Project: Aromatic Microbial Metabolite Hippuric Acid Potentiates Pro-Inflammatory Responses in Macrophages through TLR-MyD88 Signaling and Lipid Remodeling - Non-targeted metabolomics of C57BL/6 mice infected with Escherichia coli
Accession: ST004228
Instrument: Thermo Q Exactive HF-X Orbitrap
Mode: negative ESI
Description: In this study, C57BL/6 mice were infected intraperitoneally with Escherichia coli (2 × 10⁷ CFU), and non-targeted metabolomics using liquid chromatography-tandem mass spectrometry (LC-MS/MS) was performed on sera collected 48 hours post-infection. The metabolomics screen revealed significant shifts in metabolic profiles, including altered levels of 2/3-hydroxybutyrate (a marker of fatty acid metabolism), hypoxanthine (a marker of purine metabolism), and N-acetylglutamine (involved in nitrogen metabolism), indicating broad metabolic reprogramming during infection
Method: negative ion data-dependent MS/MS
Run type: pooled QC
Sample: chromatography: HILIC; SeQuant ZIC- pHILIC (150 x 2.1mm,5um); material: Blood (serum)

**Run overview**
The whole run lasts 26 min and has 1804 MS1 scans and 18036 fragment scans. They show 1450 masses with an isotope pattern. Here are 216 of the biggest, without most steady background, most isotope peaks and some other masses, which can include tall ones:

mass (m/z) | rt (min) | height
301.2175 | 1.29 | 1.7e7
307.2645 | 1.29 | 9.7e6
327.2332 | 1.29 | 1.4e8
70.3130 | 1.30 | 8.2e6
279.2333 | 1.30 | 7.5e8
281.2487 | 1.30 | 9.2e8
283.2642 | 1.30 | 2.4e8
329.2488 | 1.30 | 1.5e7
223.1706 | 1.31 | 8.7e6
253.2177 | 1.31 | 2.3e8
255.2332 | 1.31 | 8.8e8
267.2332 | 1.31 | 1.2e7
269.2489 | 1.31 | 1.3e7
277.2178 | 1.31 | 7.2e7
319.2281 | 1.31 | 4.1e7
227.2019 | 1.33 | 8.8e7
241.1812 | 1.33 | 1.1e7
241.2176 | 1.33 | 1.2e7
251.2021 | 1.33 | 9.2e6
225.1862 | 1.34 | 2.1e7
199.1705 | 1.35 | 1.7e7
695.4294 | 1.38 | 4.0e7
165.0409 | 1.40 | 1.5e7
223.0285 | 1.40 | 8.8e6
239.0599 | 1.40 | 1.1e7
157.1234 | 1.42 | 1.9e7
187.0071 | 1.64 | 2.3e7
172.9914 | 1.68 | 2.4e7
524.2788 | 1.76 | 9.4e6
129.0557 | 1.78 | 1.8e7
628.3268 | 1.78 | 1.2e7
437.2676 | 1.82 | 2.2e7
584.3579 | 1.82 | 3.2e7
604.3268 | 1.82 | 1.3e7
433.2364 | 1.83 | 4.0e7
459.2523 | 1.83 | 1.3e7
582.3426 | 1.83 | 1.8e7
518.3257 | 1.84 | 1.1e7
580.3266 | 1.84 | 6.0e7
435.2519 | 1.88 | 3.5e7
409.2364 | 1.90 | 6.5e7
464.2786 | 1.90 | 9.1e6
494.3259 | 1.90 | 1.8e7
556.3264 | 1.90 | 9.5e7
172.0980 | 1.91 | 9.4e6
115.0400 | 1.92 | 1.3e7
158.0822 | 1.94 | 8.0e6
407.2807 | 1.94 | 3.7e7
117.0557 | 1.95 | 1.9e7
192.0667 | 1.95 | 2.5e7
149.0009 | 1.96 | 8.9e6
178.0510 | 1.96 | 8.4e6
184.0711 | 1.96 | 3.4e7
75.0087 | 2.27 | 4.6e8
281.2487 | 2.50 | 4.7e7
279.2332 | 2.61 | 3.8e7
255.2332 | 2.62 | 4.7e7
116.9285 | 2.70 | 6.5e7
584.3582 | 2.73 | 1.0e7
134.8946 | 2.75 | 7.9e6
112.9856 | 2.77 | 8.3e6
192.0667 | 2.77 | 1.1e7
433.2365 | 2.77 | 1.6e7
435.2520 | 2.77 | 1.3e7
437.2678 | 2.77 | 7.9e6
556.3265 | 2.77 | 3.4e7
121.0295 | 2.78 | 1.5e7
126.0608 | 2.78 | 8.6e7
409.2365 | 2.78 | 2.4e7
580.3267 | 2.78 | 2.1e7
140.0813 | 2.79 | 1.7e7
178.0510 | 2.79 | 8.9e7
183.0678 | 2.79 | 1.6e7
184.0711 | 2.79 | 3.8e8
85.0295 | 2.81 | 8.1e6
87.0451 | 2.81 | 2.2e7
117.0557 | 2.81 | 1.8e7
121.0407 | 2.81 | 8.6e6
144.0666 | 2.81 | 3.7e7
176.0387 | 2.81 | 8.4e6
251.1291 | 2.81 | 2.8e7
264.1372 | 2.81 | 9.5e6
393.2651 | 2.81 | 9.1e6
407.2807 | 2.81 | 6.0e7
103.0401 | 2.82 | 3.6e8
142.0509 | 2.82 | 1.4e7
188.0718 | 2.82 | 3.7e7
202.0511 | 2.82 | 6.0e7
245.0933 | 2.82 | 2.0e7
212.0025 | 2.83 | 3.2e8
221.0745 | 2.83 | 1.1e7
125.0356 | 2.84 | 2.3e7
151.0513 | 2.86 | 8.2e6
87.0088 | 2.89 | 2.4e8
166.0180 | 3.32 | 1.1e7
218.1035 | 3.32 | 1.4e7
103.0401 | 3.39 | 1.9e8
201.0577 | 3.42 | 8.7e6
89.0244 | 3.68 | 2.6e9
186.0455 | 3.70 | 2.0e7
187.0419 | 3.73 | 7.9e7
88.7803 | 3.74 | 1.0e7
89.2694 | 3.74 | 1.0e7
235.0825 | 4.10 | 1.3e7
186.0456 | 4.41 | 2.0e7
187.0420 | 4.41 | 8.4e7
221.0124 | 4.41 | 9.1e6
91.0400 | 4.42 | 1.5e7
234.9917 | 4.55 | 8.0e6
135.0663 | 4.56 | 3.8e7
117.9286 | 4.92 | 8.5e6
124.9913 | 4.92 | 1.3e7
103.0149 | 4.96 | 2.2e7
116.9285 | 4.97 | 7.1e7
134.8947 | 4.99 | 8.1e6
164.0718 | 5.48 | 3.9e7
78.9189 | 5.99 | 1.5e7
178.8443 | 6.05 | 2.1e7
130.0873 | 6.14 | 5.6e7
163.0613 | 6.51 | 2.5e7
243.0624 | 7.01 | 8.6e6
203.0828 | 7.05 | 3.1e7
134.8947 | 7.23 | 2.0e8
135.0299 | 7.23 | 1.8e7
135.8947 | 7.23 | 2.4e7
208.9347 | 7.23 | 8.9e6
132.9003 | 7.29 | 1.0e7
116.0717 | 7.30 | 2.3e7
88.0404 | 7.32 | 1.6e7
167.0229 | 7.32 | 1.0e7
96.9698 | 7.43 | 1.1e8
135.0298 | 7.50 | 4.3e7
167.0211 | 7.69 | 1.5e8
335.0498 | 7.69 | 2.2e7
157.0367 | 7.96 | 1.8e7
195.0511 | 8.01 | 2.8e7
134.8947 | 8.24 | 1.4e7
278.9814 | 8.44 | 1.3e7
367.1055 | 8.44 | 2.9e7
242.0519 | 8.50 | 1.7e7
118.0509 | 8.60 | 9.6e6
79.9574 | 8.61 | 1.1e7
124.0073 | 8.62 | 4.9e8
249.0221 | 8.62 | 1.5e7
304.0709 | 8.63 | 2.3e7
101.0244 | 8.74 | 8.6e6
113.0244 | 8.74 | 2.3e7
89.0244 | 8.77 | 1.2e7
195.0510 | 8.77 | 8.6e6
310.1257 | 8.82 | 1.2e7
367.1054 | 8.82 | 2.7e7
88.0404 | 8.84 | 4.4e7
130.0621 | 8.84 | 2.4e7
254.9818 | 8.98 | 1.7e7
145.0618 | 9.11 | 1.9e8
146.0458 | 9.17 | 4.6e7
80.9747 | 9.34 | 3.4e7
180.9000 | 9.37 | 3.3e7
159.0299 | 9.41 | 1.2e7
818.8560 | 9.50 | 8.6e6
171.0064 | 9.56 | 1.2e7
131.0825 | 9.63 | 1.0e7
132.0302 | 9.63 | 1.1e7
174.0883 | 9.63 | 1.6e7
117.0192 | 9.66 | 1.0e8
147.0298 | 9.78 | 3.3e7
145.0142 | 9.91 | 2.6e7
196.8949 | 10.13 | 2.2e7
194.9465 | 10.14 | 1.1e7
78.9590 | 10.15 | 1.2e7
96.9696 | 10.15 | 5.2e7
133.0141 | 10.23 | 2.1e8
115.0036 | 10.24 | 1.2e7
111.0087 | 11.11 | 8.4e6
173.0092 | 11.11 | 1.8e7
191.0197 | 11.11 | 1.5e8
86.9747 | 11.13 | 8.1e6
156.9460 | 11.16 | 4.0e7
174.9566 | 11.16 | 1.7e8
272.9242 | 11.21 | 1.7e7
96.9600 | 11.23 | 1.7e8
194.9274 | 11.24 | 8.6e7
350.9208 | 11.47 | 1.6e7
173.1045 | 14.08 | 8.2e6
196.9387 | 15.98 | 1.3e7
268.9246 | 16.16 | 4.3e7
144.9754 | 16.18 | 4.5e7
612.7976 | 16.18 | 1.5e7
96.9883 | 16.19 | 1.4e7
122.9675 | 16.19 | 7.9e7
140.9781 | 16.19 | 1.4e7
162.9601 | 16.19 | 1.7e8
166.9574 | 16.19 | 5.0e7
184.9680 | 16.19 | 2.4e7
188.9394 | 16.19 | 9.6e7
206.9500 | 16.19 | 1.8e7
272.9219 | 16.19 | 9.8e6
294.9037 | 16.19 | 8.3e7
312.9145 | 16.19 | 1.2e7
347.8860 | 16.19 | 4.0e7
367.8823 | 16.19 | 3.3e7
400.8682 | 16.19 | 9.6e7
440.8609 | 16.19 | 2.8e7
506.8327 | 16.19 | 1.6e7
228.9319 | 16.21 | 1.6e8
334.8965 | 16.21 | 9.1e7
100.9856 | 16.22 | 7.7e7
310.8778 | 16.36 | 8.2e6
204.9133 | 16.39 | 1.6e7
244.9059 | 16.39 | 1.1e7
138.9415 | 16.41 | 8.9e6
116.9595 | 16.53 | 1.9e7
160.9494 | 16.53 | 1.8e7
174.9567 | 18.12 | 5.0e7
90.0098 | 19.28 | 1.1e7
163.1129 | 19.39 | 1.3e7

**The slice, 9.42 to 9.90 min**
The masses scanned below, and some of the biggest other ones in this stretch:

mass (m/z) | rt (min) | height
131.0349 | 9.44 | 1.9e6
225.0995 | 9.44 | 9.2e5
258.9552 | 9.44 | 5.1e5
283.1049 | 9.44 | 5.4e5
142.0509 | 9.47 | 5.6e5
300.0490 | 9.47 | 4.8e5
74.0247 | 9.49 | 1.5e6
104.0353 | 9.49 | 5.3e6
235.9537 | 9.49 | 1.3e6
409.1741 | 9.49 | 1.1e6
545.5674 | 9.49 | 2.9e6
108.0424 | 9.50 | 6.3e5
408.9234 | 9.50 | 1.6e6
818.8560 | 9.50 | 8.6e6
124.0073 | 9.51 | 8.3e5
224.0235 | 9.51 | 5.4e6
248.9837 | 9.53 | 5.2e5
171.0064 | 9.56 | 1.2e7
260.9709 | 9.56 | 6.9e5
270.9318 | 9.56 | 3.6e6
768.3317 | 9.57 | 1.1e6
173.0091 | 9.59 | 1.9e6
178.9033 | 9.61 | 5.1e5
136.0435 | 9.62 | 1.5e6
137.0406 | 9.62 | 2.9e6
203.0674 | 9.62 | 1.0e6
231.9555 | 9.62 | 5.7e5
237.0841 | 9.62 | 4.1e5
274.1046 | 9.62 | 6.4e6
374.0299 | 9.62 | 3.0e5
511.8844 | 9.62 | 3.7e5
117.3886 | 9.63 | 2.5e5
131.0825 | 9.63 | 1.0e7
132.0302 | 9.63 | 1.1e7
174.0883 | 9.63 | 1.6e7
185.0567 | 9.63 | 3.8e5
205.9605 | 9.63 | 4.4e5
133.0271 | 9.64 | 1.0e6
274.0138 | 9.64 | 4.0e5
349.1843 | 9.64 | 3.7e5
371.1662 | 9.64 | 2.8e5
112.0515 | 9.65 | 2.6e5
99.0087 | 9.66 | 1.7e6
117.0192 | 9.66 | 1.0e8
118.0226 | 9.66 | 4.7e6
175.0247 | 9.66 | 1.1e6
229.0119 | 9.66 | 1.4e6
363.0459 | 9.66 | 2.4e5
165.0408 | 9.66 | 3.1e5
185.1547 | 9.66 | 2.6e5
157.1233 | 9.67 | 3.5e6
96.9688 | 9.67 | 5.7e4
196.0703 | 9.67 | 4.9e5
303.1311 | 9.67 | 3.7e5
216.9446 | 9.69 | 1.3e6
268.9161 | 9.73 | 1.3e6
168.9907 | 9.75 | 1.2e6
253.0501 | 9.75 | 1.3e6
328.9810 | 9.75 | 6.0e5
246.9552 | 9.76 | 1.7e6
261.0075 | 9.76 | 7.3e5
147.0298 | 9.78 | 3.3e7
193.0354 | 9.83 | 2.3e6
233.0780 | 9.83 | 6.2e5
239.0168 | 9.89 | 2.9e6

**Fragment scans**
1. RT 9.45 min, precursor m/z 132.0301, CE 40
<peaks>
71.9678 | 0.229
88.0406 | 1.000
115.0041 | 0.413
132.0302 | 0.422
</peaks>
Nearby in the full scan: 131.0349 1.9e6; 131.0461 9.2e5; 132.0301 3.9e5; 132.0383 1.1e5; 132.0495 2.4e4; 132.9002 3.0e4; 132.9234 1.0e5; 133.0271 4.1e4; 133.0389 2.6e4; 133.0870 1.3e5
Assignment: The ion is C4H6NO4-.
Assigned peaks: 88.0406 C3H6NO2- loss of CO2; 115.0041 C4H3O4- loss of NH3; 132.0302 precursor

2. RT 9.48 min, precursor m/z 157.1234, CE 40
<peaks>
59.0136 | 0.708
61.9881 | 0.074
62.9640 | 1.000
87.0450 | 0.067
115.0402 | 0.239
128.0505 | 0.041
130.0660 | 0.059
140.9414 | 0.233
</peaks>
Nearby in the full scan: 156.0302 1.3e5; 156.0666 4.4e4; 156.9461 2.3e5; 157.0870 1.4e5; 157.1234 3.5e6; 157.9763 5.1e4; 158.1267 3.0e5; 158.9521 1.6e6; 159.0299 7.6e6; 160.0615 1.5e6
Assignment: Likely formula C9H18O2 ([M-H]-, ion C9H17O2-). Some main peaks are unassigned, so the spectrum may be mixed.

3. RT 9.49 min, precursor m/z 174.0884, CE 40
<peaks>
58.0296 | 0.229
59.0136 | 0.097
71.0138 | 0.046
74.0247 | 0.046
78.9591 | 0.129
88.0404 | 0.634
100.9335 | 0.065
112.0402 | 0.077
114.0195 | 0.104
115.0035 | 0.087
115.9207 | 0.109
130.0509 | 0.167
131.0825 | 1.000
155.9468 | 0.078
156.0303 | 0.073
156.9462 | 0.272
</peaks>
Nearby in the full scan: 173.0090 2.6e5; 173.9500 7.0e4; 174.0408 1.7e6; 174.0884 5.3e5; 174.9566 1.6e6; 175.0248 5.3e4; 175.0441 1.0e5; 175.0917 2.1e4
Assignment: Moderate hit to Citrulline, NC(=O)NCCCC(N)C(=O)O; C6H13N3O3 as [M-H]-. The formula is firmer than the structure. Compound class: Organic acids and derivatives / Carboxylic acids and derivatives.
Assigned peaks: 58.0296 C2H4NO-; 59.0136 C2H3O2-; 88.0404 C3H6NO2- loss of C3H6N2O; 114.0195 C4H4NO3- loss of C2H8N2; 130.0509 C5H8NO3- loss of CH4N2; 131.0825 C5H11N2O2- loss of HNCO

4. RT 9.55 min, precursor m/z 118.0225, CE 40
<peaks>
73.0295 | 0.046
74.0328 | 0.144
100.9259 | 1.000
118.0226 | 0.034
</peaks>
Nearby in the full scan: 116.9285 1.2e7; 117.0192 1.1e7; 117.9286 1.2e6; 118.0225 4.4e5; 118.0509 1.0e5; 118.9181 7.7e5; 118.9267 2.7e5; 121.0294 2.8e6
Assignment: Likely inorganic or metal-containing ion. The spectrum may be mixed.

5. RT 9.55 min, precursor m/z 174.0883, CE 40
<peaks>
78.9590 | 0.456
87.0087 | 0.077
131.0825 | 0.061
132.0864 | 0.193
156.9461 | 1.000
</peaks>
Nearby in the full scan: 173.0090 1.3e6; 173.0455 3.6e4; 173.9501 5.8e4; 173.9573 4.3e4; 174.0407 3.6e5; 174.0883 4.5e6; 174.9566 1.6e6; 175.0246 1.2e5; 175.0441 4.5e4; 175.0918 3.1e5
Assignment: The ion is C6H12N3O3-. This scan alone may not settle the call. Some main peaks are unassigned, so the spectrum may be mixed.

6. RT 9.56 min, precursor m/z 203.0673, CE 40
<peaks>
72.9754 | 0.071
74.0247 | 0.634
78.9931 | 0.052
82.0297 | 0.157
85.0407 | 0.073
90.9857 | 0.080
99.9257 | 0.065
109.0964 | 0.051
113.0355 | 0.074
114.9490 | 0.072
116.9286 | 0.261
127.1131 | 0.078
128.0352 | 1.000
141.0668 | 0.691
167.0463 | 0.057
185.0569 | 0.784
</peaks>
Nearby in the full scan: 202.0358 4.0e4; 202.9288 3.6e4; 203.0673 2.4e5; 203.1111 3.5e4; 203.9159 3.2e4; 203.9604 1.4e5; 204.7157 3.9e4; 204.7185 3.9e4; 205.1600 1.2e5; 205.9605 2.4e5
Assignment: The ion is C7H11N2O5-. Another ion of the same compound would help confirm this.
Assigned peaks: 74.0247 C2H4NO2-; 82.0297 C4H4NO-; 85.0407 C3H5N2O-; 113.0355 C4H5N2O2- loss of C3H6O3; 128.0352 C5H6NO3- loss of C2H5NO2; 141.0668 C6H9N2O2- loss of CH2O3; 167.0463 C7H7N2O3- loss of 2 H2O; 185.0569 C7H9N2O4- loss of H2O

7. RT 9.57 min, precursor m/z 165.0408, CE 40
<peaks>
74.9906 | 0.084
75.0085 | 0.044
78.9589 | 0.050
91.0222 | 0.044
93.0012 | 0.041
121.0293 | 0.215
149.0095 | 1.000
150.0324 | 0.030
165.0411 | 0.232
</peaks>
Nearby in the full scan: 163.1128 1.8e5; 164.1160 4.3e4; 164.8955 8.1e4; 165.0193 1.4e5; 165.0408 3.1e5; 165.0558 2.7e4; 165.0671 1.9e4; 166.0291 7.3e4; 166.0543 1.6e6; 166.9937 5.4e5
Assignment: Tentative composition C5H9O6-. Another ion of the same compound would help confirm this.
Assigned peaks: 75.0085 C2H3O3- loss of C3H6O3; 149.0095 C4H5O6- loss of CH4; 165.0411 precursor

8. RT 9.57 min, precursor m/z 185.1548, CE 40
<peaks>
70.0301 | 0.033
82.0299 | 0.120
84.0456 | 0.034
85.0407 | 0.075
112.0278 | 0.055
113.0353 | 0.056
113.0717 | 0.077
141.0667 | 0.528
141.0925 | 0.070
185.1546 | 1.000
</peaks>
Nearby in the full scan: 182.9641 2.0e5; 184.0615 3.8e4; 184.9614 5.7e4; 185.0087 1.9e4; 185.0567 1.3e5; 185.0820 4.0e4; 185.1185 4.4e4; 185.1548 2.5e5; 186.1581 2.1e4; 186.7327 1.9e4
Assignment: Tentative composition C11H21O2-. The spectrum may be mixed.

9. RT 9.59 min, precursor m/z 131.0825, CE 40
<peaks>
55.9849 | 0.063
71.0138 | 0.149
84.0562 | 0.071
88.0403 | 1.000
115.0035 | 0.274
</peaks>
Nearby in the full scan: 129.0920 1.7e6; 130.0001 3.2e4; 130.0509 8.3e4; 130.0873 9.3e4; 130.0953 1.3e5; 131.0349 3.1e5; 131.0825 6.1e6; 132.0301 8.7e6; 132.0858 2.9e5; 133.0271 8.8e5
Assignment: Likely formula C5H12N2O2 ([M-H]-, ion C5H11N2O2-). Class: Carboxylic acids and derivatives.
Possible structures for C5H12N2O2 [M-H]- (probability): 2-(1-aminoethylamino)propanoic acid, CC(N)NC(C)C(=O)O, p=46%; 2,4-diaminopentanoic acid, CC(N)CC(N)C(=O)O, p=10%; Ornithine, NCCCC(N)C(=O)O, p=5%; none of these, p=39%
Assigned peaks: 71.0138 C3H3O2- loss of C2H8N2; 88.0403 C3H6NO2- loss of C2H5N

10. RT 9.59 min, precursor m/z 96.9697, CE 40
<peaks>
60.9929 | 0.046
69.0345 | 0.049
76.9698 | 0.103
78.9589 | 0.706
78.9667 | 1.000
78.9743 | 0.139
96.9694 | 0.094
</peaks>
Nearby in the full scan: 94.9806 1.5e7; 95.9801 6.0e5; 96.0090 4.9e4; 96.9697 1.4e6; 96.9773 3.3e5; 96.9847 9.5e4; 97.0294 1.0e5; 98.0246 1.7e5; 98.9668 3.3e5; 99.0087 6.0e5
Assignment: Likely inorganic or metal-containing ion.

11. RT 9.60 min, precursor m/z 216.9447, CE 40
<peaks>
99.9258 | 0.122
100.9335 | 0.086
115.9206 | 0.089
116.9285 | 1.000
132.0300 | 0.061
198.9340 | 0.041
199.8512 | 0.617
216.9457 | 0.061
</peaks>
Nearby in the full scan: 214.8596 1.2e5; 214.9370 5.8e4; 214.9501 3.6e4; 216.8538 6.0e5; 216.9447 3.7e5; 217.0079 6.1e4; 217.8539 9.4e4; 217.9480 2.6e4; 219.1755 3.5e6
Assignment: Likely inorganic or metal-containing ion. The spectrum may be mixed.

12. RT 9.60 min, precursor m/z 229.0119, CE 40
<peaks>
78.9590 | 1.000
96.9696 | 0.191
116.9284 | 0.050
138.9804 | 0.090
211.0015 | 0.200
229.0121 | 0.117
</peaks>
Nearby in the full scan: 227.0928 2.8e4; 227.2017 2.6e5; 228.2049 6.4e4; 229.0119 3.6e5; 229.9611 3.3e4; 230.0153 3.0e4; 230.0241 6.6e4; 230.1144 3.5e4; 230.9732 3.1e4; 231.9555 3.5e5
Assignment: The ion is C5H10O8P-.
Assigned peaks: 78.9590 O3P-; 96.9696 H2O4P-; 138.9804 C2H4O5P- loss of C3H6O3; 211.0015 C5H8O7P- loss of H2O; 229.0121 precursor

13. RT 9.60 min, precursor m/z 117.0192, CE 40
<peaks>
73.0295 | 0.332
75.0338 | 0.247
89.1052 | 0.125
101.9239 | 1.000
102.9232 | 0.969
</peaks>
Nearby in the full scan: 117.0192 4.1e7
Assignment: Tentative composition C4H5O4-. Some main peaks are unassigned, so the spectrum may be mixed.

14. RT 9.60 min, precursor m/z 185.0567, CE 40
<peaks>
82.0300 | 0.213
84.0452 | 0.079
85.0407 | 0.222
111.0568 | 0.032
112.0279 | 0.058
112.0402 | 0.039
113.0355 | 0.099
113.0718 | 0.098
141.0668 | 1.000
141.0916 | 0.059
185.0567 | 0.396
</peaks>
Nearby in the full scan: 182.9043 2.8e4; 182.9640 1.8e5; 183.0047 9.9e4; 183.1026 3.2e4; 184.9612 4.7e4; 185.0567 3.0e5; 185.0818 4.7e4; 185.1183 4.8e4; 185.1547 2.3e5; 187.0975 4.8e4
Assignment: Appears at about the same time as scan 6, which has this ion among its fragments, so it may be a piece formed before the scan. Going by this scan only: Likely formula C7H10N2O4 ([M-H]-, ion C7H9N2O4-). Class: Carboxylic acids and derivatives.
Possible structures for C7H10N2O4 [M-H]- (probability): Pyroglutamylglycine, O=C(O)CNC(=O)C1CCC(O)=N1, p=18%; O=C(O)CCC1NC(=O)CNC1=O, p=5%; none of these, p=77%
Assigned peaks: 82.0300 C4H4NO-; 84.0452 C4H6NO-; 85.0407 C3H5N2O-; 113.0355 C4H5N2O2- loss of C3H4O2; 113.0718 C5H9N2O- loss of C2O3; 141.0668 C6H9N2O2- loss of CO2; 185.0567 precursor

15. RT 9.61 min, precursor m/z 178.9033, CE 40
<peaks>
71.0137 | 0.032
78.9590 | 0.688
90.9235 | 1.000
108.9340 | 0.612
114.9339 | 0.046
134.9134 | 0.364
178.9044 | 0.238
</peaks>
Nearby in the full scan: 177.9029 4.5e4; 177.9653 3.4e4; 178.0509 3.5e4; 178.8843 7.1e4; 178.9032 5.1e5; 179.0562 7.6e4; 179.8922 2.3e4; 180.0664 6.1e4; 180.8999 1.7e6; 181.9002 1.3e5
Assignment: Likely inorganic or metal-containing ion.

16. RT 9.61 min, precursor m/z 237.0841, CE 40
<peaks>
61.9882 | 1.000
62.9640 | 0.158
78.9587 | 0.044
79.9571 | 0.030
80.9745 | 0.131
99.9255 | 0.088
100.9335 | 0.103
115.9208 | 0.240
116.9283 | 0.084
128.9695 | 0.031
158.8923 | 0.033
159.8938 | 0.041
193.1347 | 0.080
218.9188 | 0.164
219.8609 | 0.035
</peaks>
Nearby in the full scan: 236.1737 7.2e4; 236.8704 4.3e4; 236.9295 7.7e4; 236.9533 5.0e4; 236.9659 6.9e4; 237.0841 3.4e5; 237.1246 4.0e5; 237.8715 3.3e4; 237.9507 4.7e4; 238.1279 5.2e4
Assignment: Appears at about the same time as scan 3, and the two masses fit one molecule, C6H13N3O3, as [M-H]- there and [M+NO3]- here. From this scan alone: Ranked ion formulas (unconfirmed): C6H13N4O6- 0.17. The spectrum may be mixed.

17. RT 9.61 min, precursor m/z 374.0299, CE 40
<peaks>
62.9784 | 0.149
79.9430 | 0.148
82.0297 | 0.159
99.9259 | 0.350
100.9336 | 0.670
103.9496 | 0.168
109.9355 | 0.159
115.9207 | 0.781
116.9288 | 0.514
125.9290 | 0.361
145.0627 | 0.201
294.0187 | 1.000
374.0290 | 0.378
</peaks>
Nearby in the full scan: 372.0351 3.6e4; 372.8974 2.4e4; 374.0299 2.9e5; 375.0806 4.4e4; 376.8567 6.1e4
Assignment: Likely inorganic or metal-containing ion.

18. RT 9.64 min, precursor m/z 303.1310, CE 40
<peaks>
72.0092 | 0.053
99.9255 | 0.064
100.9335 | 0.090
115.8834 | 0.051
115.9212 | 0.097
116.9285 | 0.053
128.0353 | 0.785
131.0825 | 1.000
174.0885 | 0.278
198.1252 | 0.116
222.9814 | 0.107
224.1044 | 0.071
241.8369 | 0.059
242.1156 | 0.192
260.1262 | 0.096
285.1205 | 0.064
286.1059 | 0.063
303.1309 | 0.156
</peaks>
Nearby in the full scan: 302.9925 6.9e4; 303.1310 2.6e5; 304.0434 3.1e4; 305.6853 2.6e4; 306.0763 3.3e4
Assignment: The ion is C11H19N4O6-. Class: Carboxylic acids and derivatives.
Assigned peaks: 72.0092 C2H2NO2-; 128.0353 C5H6NO3-; 131.0825 C5H11N2O2-; 174.0885 C6H12N3O3-; 198.1252 C9H16N3O2-; 224.1044 C10H14N3O3- loss of CH5NO3; 242.1156 C10H16N3O4- loss of CH3NO2; 260.1262 C10H18N3O5- loss of HNCO; 285.1205 C11H17N4O5- loss of H2O; 303.1309 precursor

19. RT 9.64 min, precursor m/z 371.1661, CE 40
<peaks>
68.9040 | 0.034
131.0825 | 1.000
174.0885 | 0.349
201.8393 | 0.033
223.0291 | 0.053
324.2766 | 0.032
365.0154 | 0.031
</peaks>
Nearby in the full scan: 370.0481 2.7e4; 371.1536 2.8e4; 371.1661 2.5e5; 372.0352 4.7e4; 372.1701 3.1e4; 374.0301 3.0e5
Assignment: Appears at about the same time as scan 3, and together they fit one molecule, C6H13N3O3, as [M-H]- there and [2M+Na-2H]- here. That would make the ion C12H24N6NaO6-.
Assigned peaks: 131.0825 C5H11N2O2-; 174.0885 C6H12N3O3-

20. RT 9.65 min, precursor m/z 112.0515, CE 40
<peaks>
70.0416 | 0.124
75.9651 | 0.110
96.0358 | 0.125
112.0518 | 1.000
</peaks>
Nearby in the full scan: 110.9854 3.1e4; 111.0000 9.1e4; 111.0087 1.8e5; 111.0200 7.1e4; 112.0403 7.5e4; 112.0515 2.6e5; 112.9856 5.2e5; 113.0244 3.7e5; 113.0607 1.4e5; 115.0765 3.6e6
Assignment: Tentative composition C4H6N3O-.

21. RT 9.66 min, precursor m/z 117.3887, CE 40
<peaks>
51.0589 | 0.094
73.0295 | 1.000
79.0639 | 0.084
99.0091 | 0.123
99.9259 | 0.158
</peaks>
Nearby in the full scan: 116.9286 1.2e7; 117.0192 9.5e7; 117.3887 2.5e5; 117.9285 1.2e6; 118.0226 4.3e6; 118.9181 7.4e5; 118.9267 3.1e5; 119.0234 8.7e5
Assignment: Unassigned. The spectrum may be mixed.

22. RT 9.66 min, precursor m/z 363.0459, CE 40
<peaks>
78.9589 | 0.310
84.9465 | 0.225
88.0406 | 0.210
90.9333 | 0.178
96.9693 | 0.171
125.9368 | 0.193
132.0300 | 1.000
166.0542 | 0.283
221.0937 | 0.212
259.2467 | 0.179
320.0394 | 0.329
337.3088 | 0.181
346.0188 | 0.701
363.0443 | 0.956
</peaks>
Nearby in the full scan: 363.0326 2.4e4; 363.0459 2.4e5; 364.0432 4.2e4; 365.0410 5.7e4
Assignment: Mass differences fit NH3 to 346.0188, HNCO to 320.0394.

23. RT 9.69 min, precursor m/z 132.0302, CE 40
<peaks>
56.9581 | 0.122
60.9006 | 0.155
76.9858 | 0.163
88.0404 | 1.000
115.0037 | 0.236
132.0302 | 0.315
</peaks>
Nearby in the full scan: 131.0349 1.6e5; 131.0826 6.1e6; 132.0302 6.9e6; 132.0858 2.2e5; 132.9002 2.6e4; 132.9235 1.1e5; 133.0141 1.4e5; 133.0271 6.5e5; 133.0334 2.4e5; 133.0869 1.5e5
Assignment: [M-H]- of C4H7NO4; a weak lead is Aspartic acid, NC(CC(=O)O)C(=O)O or something close to it. Class: Carboxylic acids and derivatives.
Possible structures for C4H7NO4 [M-H]- (probability): Aspartic acid, NC(CC(=O)O)C(=O)O, p=48%; none of these, p=52%
Assigned peaks: 88.0404 C3H6NO2- loss of CO2; 115.0037 C4H3O4- loss of NH3; 132.0302 precursor

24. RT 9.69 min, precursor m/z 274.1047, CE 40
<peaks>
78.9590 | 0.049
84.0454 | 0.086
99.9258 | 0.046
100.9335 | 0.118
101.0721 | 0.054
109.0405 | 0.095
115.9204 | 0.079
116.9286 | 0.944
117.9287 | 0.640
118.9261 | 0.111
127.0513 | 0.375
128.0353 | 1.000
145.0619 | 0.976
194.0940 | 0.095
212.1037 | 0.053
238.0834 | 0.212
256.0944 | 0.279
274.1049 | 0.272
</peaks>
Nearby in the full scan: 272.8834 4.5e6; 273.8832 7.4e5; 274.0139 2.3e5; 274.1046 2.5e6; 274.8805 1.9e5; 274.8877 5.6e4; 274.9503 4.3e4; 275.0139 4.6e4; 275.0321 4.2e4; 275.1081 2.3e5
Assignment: The ion is C10H16N3O6-. Class: Carboxylic acids and derivatives.
Assigned peaks: 84.0454 C4H6NO-; 101.0721 C4H9N2O-; 109.0405 C5H5N2O-; 127.0513 C5H7N2O2-; 128.0353 C5H6NO3-; 145.0619 C5H9N2O3-; 194.0940 C9H12N3O2- loss of CH4O4; 212.1037 C9H14N3O3- loss of CH2O3; 238.0834 C10H12N3O4- loss of 2 H2O; 256.0944 C10H14N3O5- loss of H2O; 274.1049 precursor

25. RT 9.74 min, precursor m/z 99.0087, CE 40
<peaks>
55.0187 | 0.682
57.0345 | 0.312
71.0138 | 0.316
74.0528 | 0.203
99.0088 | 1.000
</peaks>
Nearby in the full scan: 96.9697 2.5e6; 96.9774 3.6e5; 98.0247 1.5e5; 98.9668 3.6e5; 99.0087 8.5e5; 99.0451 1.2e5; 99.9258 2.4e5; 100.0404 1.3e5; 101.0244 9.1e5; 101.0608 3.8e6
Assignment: Likely formula C4H4O3 ([M-H]-, ion C4H3O3-).
Possible structures for C4H4O3 [M-H]- (probability): Succinic anhydride, O=C1CCC(=O)O1, p=32%; Vinylglyoxylate, C=CC(=O)C(=O)O, p=17%; 4-oxobut-2-enoic acid, O=CC=CC(=O)O, p=6%; none of these, p=45%
Assigned peaks: 55.0187 C3H3O- loss of CO2; 71.0138 C3H3O2- loss of CO; 99.0088 precursor

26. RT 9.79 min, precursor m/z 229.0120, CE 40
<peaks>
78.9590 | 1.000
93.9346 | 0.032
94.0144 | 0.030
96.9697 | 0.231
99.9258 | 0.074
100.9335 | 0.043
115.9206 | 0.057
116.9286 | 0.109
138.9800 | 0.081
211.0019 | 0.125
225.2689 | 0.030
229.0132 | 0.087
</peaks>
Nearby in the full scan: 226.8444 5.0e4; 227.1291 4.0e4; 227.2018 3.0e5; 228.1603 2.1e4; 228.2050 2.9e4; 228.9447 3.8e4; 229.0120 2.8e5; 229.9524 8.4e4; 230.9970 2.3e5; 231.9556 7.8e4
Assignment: The ion is C5H10O8P-.
Assigned peaks: 78.9590 O3P-; 96.9697 H2O4P-; 138.9800 C2H4O5P- loss of C3H6O3; 211.0019 C5H8O7P- loss of H2O; 229.0132 precursor

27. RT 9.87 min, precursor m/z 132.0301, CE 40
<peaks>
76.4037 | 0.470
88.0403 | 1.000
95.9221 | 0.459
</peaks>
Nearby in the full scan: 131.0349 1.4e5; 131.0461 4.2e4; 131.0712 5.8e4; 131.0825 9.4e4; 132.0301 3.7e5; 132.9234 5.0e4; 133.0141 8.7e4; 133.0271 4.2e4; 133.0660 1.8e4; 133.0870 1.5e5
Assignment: The ion is C4H6NO4-. Class: Carboxylic acids and derivatives. This scan alone may not settle the call.
Assigned peaks: 88.0403 C3H6NO2- loss of CO2

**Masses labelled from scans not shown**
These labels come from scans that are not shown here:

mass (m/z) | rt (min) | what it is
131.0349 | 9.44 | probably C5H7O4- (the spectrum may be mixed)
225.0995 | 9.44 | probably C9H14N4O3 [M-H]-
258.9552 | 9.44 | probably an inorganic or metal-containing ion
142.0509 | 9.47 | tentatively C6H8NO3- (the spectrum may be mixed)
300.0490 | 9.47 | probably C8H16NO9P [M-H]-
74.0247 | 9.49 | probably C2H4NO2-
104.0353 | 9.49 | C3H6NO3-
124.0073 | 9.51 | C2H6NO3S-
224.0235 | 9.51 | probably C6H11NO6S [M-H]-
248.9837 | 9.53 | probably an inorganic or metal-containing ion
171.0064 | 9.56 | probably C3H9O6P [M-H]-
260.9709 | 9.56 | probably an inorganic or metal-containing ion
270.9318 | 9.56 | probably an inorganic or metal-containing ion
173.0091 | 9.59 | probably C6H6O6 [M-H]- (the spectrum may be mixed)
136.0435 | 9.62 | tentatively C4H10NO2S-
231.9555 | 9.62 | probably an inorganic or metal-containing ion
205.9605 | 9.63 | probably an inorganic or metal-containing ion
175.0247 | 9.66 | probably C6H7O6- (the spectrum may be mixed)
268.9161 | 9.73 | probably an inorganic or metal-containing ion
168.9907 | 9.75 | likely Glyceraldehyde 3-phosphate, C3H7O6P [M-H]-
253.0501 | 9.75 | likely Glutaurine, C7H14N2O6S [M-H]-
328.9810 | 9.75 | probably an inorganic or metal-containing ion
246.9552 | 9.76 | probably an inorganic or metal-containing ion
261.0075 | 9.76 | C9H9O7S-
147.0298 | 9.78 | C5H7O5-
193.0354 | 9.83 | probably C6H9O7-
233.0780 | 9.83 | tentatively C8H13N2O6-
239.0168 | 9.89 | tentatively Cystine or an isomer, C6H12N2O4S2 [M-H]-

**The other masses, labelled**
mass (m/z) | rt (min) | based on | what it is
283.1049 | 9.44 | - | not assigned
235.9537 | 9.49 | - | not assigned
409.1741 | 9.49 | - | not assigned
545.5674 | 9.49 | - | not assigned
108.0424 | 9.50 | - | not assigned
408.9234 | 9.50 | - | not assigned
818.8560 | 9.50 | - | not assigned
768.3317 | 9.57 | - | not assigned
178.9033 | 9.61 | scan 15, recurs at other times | probably an inorganic or metal-containing ion (perhaps background, or a peak's tail)
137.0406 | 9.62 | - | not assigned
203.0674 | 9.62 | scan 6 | probably C7H11N2O5-
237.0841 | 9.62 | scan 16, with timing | probably [M+NO3]- of the molecule that gives 174.0883 (tentatively Citrulline or an isomer)
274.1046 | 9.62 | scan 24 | C10H16N3O6-
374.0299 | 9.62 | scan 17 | probably an inorganic or metal-containing ion
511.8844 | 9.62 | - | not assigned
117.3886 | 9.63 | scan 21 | not assigned
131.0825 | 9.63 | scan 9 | probably C5H12N2O2 [M-H]-
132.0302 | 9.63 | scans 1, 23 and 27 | tentatively Aspartic acid or an isomer, C4H7NO4 [M-H]-
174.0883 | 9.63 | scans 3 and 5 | tentatively Citrulline or an isomer, C6H13N3O3 [M-H]-
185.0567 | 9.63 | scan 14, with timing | C7H9N2O4-, probably an in-source fragment of the molecule that gives 203.0674 (C7H11N2O5-)
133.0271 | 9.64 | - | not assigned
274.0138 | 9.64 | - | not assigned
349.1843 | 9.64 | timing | probably [2M-H]- of the molecule that gives 174.0883 (tentatively Citrulline or an isomer)
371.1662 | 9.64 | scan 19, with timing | probably [2M+Na-2H]- of the molecule that gives 174.0883 (tentatively Citrulline or an isomer)
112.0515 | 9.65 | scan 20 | tentatively C4H6N3O-
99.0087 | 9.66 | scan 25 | probably C4H4O3 [M-H]-
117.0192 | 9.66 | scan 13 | tentatively C4H5O4- (the spectrum may be mixed)
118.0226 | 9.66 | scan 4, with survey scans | probably an isotope peak of 117.0192
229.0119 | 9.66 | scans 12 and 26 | C5H10O8P-
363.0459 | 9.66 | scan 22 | not assigned
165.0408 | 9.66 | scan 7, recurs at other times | tentatively C5H9O6- (perhaps background, or a peak's tail)
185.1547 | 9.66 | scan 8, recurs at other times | tentatively C11H21O2- (the spectrum may be mixed) (perhaps background, or a peak's tail)
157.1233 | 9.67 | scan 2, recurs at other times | probably C9H18O2 [M-H]- (the spectrum may be mixed) (perhaps background, or a peak's tail)
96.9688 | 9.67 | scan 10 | probably an inorganic or metal-containing ion
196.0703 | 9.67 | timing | probably [M+Na-2H]- of the molecule that gives 174.0883 (tentatively Citrulline or an isomer)
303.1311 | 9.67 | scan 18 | C11H19N4O6-
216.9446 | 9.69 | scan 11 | probably an inorganic or metal-containing ion

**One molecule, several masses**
- At 9.63 min, 5 masses probably come from one molecule, tentatively Citrulline or an isomer (C6H13N3O3): 174.0883 [M-H]-, 237.0841 [M+NO3]-, 196.0703 [M+Na-2H]-, 349.1843 [2M-H]- and 371.1662 [2M+Na-2H]-.